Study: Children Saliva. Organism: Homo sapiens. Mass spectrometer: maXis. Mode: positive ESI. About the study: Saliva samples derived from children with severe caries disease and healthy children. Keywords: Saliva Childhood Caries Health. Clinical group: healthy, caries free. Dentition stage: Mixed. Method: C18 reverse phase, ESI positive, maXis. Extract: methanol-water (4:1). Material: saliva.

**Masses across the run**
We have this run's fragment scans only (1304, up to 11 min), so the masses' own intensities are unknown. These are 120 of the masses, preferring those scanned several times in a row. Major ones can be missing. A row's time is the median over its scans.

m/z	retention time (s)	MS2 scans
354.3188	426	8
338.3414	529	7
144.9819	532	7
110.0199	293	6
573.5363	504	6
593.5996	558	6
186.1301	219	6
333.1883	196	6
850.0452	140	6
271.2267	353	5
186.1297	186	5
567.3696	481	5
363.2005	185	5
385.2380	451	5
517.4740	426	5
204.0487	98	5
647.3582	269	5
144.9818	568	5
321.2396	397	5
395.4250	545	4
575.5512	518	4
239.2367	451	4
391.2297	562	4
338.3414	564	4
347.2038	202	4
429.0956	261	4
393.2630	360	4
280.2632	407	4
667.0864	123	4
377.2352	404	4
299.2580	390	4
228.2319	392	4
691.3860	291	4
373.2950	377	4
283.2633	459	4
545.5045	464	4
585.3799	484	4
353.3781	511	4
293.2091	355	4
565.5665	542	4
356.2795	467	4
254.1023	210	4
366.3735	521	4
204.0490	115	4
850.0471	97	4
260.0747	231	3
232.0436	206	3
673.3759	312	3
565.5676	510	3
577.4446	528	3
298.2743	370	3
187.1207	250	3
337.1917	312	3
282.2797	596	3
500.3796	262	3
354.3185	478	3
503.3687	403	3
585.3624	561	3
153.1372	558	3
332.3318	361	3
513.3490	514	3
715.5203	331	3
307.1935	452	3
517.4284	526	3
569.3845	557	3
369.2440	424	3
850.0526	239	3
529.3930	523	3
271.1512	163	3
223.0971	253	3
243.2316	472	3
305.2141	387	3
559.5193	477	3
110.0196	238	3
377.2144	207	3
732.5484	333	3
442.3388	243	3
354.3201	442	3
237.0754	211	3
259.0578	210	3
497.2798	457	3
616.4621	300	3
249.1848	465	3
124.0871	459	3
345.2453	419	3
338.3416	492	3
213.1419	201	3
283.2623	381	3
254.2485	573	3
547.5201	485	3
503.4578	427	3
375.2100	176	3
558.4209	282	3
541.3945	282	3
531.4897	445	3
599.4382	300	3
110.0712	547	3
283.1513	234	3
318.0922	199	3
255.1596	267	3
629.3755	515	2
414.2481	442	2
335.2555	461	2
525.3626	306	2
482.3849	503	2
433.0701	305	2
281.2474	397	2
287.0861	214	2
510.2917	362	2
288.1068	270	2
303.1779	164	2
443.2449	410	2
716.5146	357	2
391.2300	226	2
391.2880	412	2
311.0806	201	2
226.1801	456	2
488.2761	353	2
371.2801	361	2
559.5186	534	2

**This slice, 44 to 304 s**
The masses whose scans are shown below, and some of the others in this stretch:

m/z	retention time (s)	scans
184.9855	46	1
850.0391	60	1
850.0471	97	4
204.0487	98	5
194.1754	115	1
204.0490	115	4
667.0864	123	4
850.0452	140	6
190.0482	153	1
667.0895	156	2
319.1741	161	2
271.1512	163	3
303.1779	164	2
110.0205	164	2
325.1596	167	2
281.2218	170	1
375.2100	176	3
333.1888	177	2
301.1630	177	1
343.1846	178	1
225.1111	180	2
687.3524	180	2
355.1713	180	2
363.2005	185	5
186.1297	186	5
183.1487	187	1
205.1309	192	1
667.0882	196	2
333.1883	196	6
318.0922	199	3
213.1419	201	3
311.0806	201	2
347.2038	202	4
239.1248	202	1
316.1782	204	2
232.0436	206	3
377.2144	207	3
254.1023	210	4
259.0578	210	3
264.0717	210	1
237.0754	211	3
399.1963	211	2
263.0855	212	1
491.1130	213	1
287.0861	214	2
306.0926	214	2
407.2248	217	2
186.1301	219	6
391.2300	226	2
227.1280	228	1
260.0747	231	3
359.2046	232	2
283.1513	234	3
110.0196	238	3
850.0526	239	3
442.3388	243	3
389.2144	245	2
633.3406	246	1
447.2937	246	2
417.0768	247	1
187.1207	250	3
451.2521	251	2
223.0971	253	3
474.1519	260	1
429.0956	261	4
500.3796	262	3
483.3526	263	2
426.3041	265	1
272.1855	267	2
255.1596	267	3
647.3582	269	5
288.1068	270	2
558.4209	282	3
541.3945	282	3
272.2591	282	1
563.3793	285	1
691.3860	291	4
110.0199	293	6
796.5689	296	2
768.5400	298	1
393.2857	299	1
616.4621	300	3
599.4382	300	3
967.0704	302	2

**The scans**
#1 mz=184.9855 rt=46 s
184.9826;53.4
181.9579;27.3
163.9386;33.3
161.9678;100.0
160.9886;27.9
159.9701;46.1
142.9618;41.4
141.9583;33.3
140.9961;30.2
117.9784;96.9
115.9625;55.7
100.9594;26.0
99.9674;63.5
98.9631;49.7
Likely inorganic or metal-containing ion. A better scan would help confirm this. (p = 0.78)

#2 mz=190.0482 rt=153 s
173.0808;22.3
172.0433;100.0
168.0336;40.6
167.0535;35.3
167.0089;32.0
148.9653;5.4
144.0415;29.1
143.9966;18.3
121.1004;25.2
Neutral losses: CH2O2 to 144.0415.

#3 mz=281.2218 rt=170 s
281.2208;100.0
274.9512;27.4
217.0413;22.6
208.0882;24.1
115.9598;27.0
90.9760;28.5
Tentative composition C16H29N2O2+. A better scan would help confirm this.

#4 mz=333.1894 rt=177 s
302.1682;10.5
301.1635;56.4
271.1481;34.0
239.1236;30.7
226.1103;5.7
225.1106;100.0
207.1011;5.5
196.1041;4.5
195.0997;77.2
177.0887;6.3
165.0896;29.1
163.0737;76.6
Likely formula C12H24N6O5 ([M+H]+, ion C12H25N6O5+). (p = 0.94).
Possible structures for C12H24N6O5 [M+H]+ (probability):
  COCN(COC)c1nc(NCO)nc(N(COC)COC)n1 (0.47)
  COCNc1nc(N(CO)COC)nc(N(COC)COC)n1 (0.30)
  something else (0.23)
Peak assignments:
  301.1635: C11H21N6O4+ (loss of CH4O)
  239.1236: C9H15N6O2+
  225.1106: C10H15N3O3+•
  195.0997: C9H13N3O2+•
  177.0887: C7H9N6+
  165.0896: C8H11N3O+•
  163.0737: C8H9N3O+•

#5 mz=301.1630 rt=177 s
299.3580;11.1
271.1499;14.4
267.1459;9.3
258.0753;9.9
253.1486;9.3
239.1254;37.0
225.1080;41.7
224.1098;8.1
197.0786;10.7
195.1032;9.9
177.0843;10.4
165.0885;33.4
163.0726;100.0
Likely formula C11H20N6O4 ([M+H]+, ion C11H21N6O4+). (p = 0.90).
Possible structures (probability):
  COCNc1nc(N(CO)COC)nc(N(CO)COC)n1 as [M+H-H2O]+ (0.18)
  COCNc1nc(NC(C)=O)nc(N(COC)COC)n1 as [M+H]+ (0.07)
  COCN(CO)c1nc(NCO)nc(N(COC)COC)n1 as [M+H-H2O]+ (0.06)
  COCNc1nc(N(C)COC)nc(N(C=O)COC)n1 as [M+H]+ (0.04)
  something else (0.65)
Peak assignments:
  271.1499: C10H19N6O3+ (loss of CH2O)
  239.1254: C9H15N6O2+ (loss of C2H6O2)
  225.1080: C8H13N6O2+ (loss of C3H8O2)
  197.0786: C6H9N6O2+
  165.0885: C6H9N6+
  163.0726: C6H7N6+

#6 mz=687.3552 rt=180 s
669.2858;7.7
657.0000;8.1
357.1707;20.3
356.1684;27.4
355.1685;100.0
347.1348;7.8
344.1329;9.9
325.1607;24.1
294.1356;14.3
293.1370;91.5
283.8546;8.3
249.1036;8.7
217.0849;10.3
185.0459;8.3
Appears at about the same time as scan 4, and together they fit one molecule, C12H24N6O5, as [M+H]+ there and [2M+Na]+ here. Tentatively COCN(COC)c1nc(NCO)nc(N(COC)COC)n1 or a related isomer (C12H24N6O5, [2M+Na]+). This ion alone may not settle the call. (p = 0.50).
Peak assignments:
  294.1356: C16H16N5O+
  185.0459: C9H5N4O+

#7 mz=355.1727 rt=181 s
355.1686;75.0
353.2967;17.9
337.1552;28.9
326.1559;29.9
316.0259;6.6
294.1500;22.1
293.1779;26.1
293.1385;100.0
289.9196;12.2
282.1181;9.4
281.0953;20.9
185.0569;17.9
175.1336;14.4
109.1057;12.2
Appears at about the same time as scan 6, and together they fit one molecule, C12H24N6O5, as [2M+Na]+ there and [M+Na]+ here. That would make the ion C12H24N6NaO5+.

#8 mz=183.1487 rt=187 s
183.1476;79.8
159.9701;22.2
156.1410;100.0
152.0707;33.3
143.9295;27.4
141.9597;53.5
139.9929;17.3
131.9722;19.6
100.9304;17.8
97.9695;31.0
The ion is C10H19N2O+. A better scan would help confirm this. Some main peaks are unassigned, so the spectrum may be mixed.

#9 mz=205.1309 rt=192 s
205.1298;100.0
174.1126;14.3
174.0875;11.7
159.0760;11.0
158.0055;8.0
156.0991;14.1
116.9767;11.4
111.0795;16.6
The ion is C10H18N2NaO+. This ion alone may not settle the call.

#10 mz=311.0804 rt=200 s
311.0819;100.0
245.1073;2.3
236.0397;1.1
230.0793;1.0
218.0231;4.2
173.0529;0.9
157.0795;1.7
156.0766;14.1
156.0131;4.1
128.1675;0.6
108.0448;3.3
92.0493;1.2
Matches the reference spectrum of Sulfadimethoxine. Formula C12H14N4O4S, ion [M+H]+, structure Nc1ccc(S(=O)(=O)Nc2cc(OC)nc(OC)n2)cc1. (Benzenoids > Benzene and substituted derivatives).
Peak assignments:
  311.0819: C12H15N4O4S+ (precursor)
  218.0231: C6H8N3O4S+ from *S(=O)(=O)Nc1cc(OC)nc(OC)n1
  156.0766: C6H10N3O2+ from *Nc1cc(OC)nc(OC)n1
  108.0448: C6H6NO+

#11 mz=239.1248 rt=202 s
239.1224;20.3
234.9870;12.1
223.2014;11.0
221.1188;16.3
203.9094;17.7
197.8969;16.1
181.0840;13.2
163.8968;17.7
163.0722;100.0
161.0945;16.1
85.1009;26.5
Tentative composition C11H20NaO4+. A better scan would help confirm this. (p = 0.86).
Peak assignments:
  239.1224: C11H20NaO4+ (precursor)
  181.0840: C8H14NaO3+ (loss of C3H6O)
  163.0722: C8H12NaO2+ (loss of C3H8O2)
  161.0945: C9H14NaO+ (loss of C2H6O3)
  85.1009: C6H13+

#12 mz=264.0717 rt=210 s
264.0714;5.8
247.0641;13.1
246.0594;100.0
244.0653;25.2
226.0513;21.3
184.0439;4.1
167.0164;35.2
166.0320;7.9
Neutral losses: H2O to 246.0594, HF to 244.0653.

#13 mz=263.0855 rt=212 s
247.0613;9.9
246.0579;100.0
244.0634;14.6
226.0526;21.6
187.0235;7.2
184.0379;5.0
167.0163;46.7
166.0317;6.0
Likely 4-(2-acetamidoethyl)benzenesulfonyl fluoride, CC(=O)NCCc1ccc(S(=O)(=O)F)cc1 (C10H12FNO3S, [M+NH4]+). (p = 0.74). Likely class: Benzene and substituted derivatives.
Possible structures for C10H12FNO3S [M+NH4]+ (probability):
  4-(2-acetamidoethyl)benzenesulfonyl fluoride, CC(=O)NCCc1ccc(S(=O)(=O)F)cc1 (0.74)
  something else (0.26)
Peak assignments:
  246.0579: C10H13FNO3S+ (loss of NH3)
  187.0235: C8H8FO2S+ from *CCc1ccc(S(=O)(=O)F)cc1
  166.0317: C8H8NOS+

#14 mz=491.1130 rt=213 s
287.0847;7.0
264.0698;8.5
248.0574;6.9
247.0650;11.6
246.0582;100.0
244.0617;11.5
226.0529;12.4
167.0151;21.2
Elutes with scan 13, and the two masses fit one molecule, C10H12FNO3S, as [M+NH4]+ there and [2M+H]+ here. That would make the ion C20H25F2N2O6S2+.

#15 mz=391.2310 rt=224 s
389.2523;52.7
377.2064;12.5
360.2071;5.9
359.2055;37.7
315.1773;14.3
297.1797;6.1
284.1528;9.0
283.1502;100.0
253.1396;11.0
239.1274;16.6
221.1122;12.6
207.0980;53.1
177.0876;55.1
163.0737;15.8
Likely Hexa(methoxymethyl)melamine, COCN(COC)c1nc(N(COC)COC)nc(N(COC)COC)n1 (C15H30N6O6, [M+H]+). (p = 0.75).
Possible structures for C15H30N6O6 [M+H]+ (probability):
  Hexa(methoxymethyl)melamine, COCN(COC)c1nc(N(COC)COC)nc(N(COC)COC)n1 (0.75)
  something else (0.25)
Peak assignments:
  359.2055: C14H27N6O5+ (loss of CH4O)
  315.1773: C12H23N6O4+ (loss of C3H8O2)
  253.1396: C9H21N2O6+
  221.1122: C8H17N2O5+

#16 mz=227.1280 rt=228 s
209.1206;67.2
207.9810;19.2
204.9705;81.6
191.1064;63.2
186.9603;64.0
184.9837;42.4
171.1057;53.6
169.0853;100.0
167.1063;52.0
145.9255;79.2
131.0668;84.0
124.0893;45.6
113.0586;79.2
Neutral losses: 2 H2O to 191.1064, C2H4O2 to 167.1063.

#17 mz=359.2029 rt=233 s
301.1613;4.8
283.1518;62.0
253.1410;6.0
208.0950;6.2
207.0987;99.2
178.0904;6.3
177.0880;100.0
The ion is C14H27N6O5+. (p = 0.97). Likely class: Organonitrogen compounds.
Peak assignments:
  301.1613: C11H21N6O4+ (loss of C3H6O)
  283.1518: C11H19N6O3+ (loss of C3H8O2)
  253.1410: C10H17N6O2+
  207.0987: C7H15N2O5+

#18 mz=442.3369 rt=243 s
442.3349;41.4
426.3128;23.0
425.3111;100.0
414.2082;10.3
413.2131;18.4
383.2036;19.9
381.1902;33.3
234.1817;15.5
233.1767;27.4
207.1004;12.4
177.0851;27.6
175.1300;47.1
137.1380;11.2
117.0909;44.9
Tentative composition C21H48NO8+. (p = 0.57).
Peak assignments:
  442.3349: C21H48NO8+ (precursor)
  425.3111: C21H45O8+ (loss of NH3)
  233.1767: C15H23NO+•
  207.1004: C12H15O3+
  117.0909: C6H13O2+

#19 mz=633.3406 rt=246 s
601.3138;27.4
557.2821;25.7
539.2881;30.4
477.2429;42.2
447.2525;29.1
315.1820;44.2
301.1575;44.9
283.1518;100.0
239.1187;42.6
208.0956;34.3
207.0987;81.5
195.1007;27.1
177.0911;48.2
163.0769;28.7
Neutral losses: CH4O to 601.3138.

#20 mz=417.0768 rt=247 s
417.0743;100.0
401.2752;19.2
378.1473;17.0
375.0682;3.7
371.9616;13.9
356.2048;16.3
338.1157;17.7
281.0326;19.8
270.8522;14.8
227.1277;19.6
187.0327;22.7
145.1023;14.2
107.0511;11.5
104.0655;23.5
Unassigned.

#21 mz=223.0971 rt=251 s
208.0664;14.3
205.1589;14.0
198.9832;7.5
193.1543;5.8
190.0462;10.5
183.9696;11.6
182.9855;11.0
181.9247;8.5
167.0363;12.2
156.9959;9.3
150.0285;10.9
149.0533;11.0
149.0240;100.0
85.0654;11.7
Likely formula C12H14O4 ([M+H]+, ion C12H15O4+). (p = 0.92).
Peak assignments:
  149.0240: C8H5O3+ (loss of C4H10O)
  85.0654: C5H9O+

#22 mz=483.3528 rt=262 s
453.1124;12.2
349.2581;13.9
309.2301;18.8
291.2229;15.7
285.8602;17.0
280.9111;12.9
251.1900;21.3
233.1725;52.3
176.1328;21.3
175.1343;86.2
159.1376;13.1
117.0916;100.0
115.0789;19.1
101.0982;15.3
Likely PPG (8), CC(O)COC(C)COC(C)COC(C)COC(C)COC(C)COC(C)COC(C)CO (C24H50O9, [M+H]+).

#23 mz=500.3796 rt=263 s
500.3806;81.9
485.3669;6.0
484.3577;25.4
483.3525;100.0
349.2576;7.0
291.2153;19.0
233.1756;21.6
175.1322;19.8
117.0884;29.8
Comes out with scan 22, and the two masses fit one molecule, C24H50O9, as [M+H]+ there and [M+NH4]+ here. That would make the ion C24H54NO9+.
Peak assignments:
  500.3806: C24H54NO9+ (precursor)
  483.3525: C24H51O9+ (loss of NH3)
  233.1756: C12H25O4+
  175.1322: C9H19O3+

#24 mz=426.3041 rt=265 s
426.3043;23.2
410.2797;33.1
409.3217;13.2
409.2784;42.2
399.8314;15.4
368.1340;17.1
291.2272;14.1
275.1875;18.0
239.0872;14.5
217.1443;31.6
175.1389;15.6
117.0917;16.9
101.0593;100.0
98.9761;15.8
Neutral losses: NH3 to 409.2784. Fragments with one fitting formula: 117.0917 C6H13O2+.

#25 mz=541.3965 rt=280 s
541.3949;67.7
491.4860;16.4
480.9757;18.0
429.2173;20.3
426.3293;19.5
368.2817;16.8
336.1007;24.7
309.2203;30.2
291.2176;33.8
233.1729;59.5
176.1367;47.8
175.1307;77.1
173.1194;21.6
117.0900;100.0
Likely PPG (9), CC(O)COC(C)COC(C)COC(C)COC(C)COC(C)COC(C)COC(C)COC(C)CO (C27H56O10, [M+H]+). Some main peaks are unassigned, so the spectrum may be mixed.

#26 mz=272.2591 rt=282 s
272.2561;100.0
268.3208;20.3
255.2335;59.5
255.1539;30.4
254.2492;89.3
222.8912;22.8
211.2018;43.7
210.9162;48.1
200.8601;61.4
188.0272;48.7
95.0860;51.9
Likely formula C16H33NO2 ([M+H]+, ion C16H34NO2+).

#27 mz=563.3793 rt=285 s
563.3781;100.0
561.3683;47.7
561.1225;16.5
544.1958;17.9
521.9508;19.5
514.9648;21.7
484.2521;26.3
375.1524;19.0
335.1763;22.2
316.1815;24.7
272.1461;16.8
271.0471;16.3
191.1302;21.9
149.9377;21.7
Elutes with scan 25, and the two masses fit one molecule, C27H56O10, as [M+H]+ there and [M+Na]+ here. The ion is then C27H56NaO10+.

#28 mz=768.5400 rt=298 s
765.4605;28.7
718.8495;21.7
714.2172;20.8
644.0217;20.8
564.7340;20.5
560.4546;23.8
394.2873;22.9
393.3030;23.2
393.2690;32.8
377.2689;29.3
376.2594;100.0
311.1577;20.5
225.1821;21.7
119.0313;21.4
Tentative composition C42H70N7O6+. This ion alone may not settle the call. (p = 0.70).
Peak assignments:
  394.2873: C25H36N3O+
  393.3030: C25H37N4+
  393.2690: C17H37N4O6+
  376.2594: C21H34N3O3+
  225.1821: C10H21N6+

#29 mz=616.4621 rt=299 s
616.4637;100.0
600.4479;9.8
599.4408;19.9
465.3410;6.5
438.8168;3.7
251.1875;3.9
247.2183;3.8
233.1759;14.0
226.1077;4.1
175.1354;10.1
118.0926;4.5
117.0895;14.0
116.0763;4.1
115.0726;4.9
Tentative composition C30H66NO11+. This ion alone may not settle the call.

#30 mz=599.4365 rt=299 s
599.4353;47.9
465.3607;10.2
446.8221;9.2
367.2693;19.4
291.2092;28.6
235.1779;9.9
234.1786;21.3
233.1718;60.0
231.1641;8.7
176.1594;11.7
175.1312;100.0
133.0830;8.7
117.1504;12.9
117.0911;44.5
Tentative composition C30H63O11+.

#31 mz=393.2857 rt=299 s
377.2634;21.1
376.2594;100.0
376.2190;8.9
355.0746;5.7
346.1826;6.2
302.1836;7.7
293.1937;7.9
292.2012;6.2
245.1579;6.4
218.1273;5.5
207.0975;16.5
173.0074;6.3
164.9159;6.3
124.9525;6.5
Tentatively CC(C)(C)C(=O)Nc1cc(NC(=O)C(C)(C)C)cc(NC(=O)C(C)(C)C)c1 (C21H33N3O3, [M+NH4]+). (p = 0.60). Likely class: Benzene and substituted derivatives. A better scan would help confirm this.
Possible structures for C21H33N3O3 [M+NH4]+ (probability):
  CC(C)(C)C(=O)Nc1cc(NC(=O)C(C)(C)C)cc(NC(=O)C(C)(C)C)c1 (0.60)
  N-[3,5-bis(2-methylbutanoylamino)phenyl]-2-methylbutanamide, CCC(C)C(=O)Nc1cc(NC(=O)C(C)CC)cc(NC(=O)C(C)CC)c1 (0.04)
  something else (0.36)
Peak assignments:
  376.2594: C21H34N3O3+ (loss of NH3)
  292.2012: C16H26N3O2+
  218.1273: C12H16N3O+

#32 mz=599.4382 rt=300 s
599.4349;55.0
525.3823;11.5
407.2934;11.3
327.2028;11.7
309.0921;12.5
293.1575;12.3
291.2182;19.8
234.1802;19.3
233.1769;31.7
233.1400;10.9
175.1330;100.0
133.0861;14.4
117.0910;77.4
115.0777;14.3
Tentatively PPG (10), CC(O)COC(C)COC(C)COC(C)COC(C)COC(C)COC(C)COC(C)COC(C)COC(C)CO (C30H62O11, [M+H]+). (p = 0.54). Likely class: Organooxygen compounds.
Possible structures for C30H62O11 [M+H]+ (probability):
  PPG (10), CC(O)COC(C)COC(C)COC(C)COC(C)COC(C)COC(C)COC(C)COC(C)COC(C)CO (0.54)
  CC(O)COC(C)COC(C)COC(C)COC(C)COCC(C)OCC(C)OCC(C)OCC(C)OCC(C)O (0.17)
  something else (0.29)
Peak assignments:
  599.4349: C30H63O11+ (precursor)
  327.2028: C14H31O8+
  293.1575: C13H25O7+
  291.2182: C15H31O5+
  175.1330: C9H19O3+
  133.0861: C6H13O3+
  117.0910: C6H13O2+

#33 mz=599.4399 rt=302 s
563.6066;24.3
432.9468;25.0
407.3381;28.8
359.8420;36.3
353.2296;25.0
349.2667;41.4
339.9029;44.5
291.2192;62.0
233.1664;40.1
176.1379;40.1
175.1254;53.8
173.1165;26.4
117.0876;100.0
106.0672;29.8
Tentative composition C30H63O11+. A better scan would help confirm this. Some main peaks are unassigned, so the spectrum may be mixed.

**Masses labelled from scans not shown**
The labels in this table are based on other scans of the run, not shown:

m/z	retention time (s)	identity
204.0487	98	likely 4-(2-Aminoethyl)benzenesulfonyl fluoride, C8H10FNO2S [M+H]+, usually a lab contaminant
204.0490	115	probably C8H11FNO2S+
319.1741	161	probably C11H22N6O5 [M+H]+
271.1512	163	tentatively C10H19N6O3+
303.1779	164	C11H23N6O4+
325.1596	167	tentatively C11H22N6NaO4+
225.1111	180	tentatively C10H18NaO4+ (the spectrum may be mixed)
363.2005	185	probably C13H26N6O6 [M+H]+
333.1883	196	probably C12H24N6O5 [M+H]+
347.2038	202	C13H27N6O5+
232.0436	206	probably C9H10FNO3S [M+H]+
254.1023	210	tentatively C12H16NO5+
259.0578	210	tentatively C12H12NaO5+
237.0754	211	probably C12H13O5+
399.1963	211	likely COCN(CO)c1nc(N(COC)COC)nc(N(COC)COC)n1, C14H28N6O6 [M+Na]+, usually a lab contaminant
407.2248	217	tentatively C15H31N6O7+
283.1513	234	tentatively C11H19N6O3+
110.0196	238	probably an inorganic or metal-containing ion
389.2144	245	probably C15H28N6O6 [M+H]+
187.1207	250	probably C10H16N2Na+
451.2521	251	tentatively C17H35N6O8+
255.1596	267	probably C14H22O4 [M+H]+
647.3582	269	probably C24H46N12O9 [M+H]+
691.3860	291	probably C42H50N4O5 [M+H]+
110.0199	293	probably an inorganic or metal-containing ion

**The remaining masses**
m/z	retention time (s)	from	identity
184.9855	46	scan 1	probably an inorganic or metal-containing ion
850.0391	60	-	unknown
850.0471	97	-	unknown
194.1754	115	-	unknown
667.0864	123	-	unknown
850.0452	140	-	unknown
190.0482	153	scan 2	unknown
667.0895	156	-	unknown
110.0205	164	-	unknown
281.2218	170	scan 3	tentatively C16H29N2O2+
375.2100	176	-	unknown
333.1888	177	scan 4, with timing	probably [M+H]+ of the molecule that gives 687.3524 (tentatively COCN(COC)c1nc(NCO)nc(N(COC)COC)n1 or an isomer), usually a lab contaminant
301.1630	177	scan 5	probably C11H20N6O4 [M+H]+
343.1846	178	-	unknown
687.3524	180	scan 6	tentatively COCN(COC)c1nc(NCO)nc(N(COC)COC)n1 or an isomer, C12H24N6O5 [2M+Na]+, usually a lab contaminant
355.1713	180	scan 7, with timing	probably [M+Na]+ of the molecule that gives 687.3524 (tentatively COCN(COC)c1nc(NCO)nc(N(COC)COC)n1 or an isomer), usually a lab contaminant
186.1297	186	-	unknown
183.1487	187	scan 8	probably C10H19N2O+ (the spectrum may be mixed)
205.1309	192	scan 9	probably C10H18N2NaO+
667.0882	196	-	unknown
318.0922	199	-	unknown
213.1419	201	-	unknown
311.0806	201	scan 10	putatively Sulfadimethoxine, C12H14N4O4S [M+H]+, often an added standard
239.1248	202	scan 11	tentatively C11H20NaO4+
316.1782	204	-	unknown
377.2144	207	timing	probably [M+H]+ of the molecule that gives 399.1963 (likely COCN(CO)c1nc(N(COC)COC)nc(N(COC)COC)n1), usually a lab contaminant
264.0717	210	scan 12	unknown
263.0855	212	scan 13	likely 4-(2-acetamidoethyl)benzenesulfonyl fluoride, C10H12FNO3S [M+NH4]+
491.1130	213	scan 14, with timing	probably [2M+H]+ of the molecule that gives 263.0855 (likely 4-(2-acetamidoethyl)benzenesulfonyl fluoride)
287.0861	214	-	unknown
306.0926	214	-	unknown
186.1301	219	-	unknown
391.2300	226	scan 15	likely Hexa(methoxymethyl)melamine, C15H30N6O6 [M+H]+, usually a lab contaminant
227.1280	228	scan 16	unknown
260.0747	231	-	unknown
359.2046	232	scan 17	C14H27N6O5+
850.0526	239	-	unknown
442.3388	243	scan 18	tentatively C21H48NO8+
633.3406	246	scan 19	unknown
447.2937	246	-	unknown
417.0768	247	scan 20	unknown
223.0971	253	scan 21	probably C12H14O4 [M+H]+
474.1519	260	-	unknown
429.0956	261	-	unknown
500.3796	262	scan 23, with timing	probably [M+NH4]+ of the molecule that gives 483.3526 (likely PPG (8)), usually a lab contaminant
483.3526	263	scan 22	likely PPG (8), C24H50O9 [M+H]+, usually a lab contaminant
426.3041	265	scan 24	unknown
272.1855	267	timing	probably [M+NH4]+ of the molecule that gives 255.1596 (C14H22O4)
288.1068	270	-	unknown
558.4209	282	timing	probably [M+NH4]+ of the molecule that gives 541.3945 (likely PPG (9)), usually a lab contaminant
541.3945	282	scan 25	likely PPG (9), C27H56O10 [M+H]+ (the spectrum may be mixed), usually a lab contaminant
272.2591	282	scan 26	probably C16H33NO2 [M+H]+
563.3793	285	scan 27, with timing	probably [M+Na]+ of the molecule that gives 541.3945 (likely PPG (9)), usually a lab contaminant
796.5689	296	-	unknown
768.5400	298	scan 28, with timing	probably [2M+NH4]+ of the molecule that gives 393.2857 (C21H33N3O3), usually a lab contaminant
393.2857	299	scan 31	tentatively CC(C)(C)C(=O)Nc1cc(NC(=O)C(C)(C)C)cc(NC(=O)C(C)(C)C)c1, C21H33N3O3 [M+NH4]+, usually a lab contaminant
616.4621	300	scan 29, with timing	probably [M+NH4]+ of the molecule that gives 599.4382 (tentatively PPG (10)), usually a lab contaminant
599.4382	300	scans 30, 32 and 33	tentatively PPG (10), C30H62O11 [M+H]+, usually a lab contaminant
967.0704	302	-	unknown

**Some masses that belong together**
- At 180 s, 3 masses probably come from one molecule, tentatively COCN(COC)c1nc(NCO)nc(N(COC)COC)n1 or an isomer (C12H24N6O5), usually a lab contaminant: 687.3524 [2M+Na]+, 333.1888 [M+H]+ and 355.1713 [M+Na]+.
- At 211 s, 2 masses probably come from one molecule, likely COCN(CO)c1nc(N(COC)COC)nc(N(COC)COC)n1 (C14H28N6O6), usually a lab contaminant: 399.1963 [M+Na]+ and 377.2144 [M+H]+.
- At 212 s, 2 masses probably come from one molecule, likely 4-(2-acetamidoethyl)benzenesulfonyl fluoride (C10H12FNO3S): 263.0855 [M+NH4]+ and 491.1130 [2M+H]+.
- At 263 s, 2 masses probably come from one molecule, likely PPG (8) (C24H50O9), usually a lab contaminant: 483.3526 [M+H]+ and 500.3796 [M+NH4]+.
- At 267 s, 2 masses probably come from one molecule, C14H22O4: 255.1596 [M+H]+ and 272.1855 [M+NH4]+.
- At 282 s, 3 masses probably come from one molecule, likely PPG (9) (C27H56O10), usually a lab contaminant: 541.3945 [M+H]+, 563.3793 [M+Na]+ and 558.4209 [M+NH4]+.
- At 299 s, 2 masses probably come from one molecule, tentatively CC(C)(C)C(=O)Nc1cc(NC(=O)C(C)(C)C)cc(NC(=O)C(C)(C)C)c1 (C21H33N3O3), usually a lab contaminant: 393.2857 [M+NH4]+ and 768.5400 [2M+NH4]+.
- At 300 s, 2 masses probably come from one molecule, tentatively PPG (10) (C30H62O11), usually a lab contaminant: 599.4382 [M+H]+ and 616.4621 [M+NH4]+.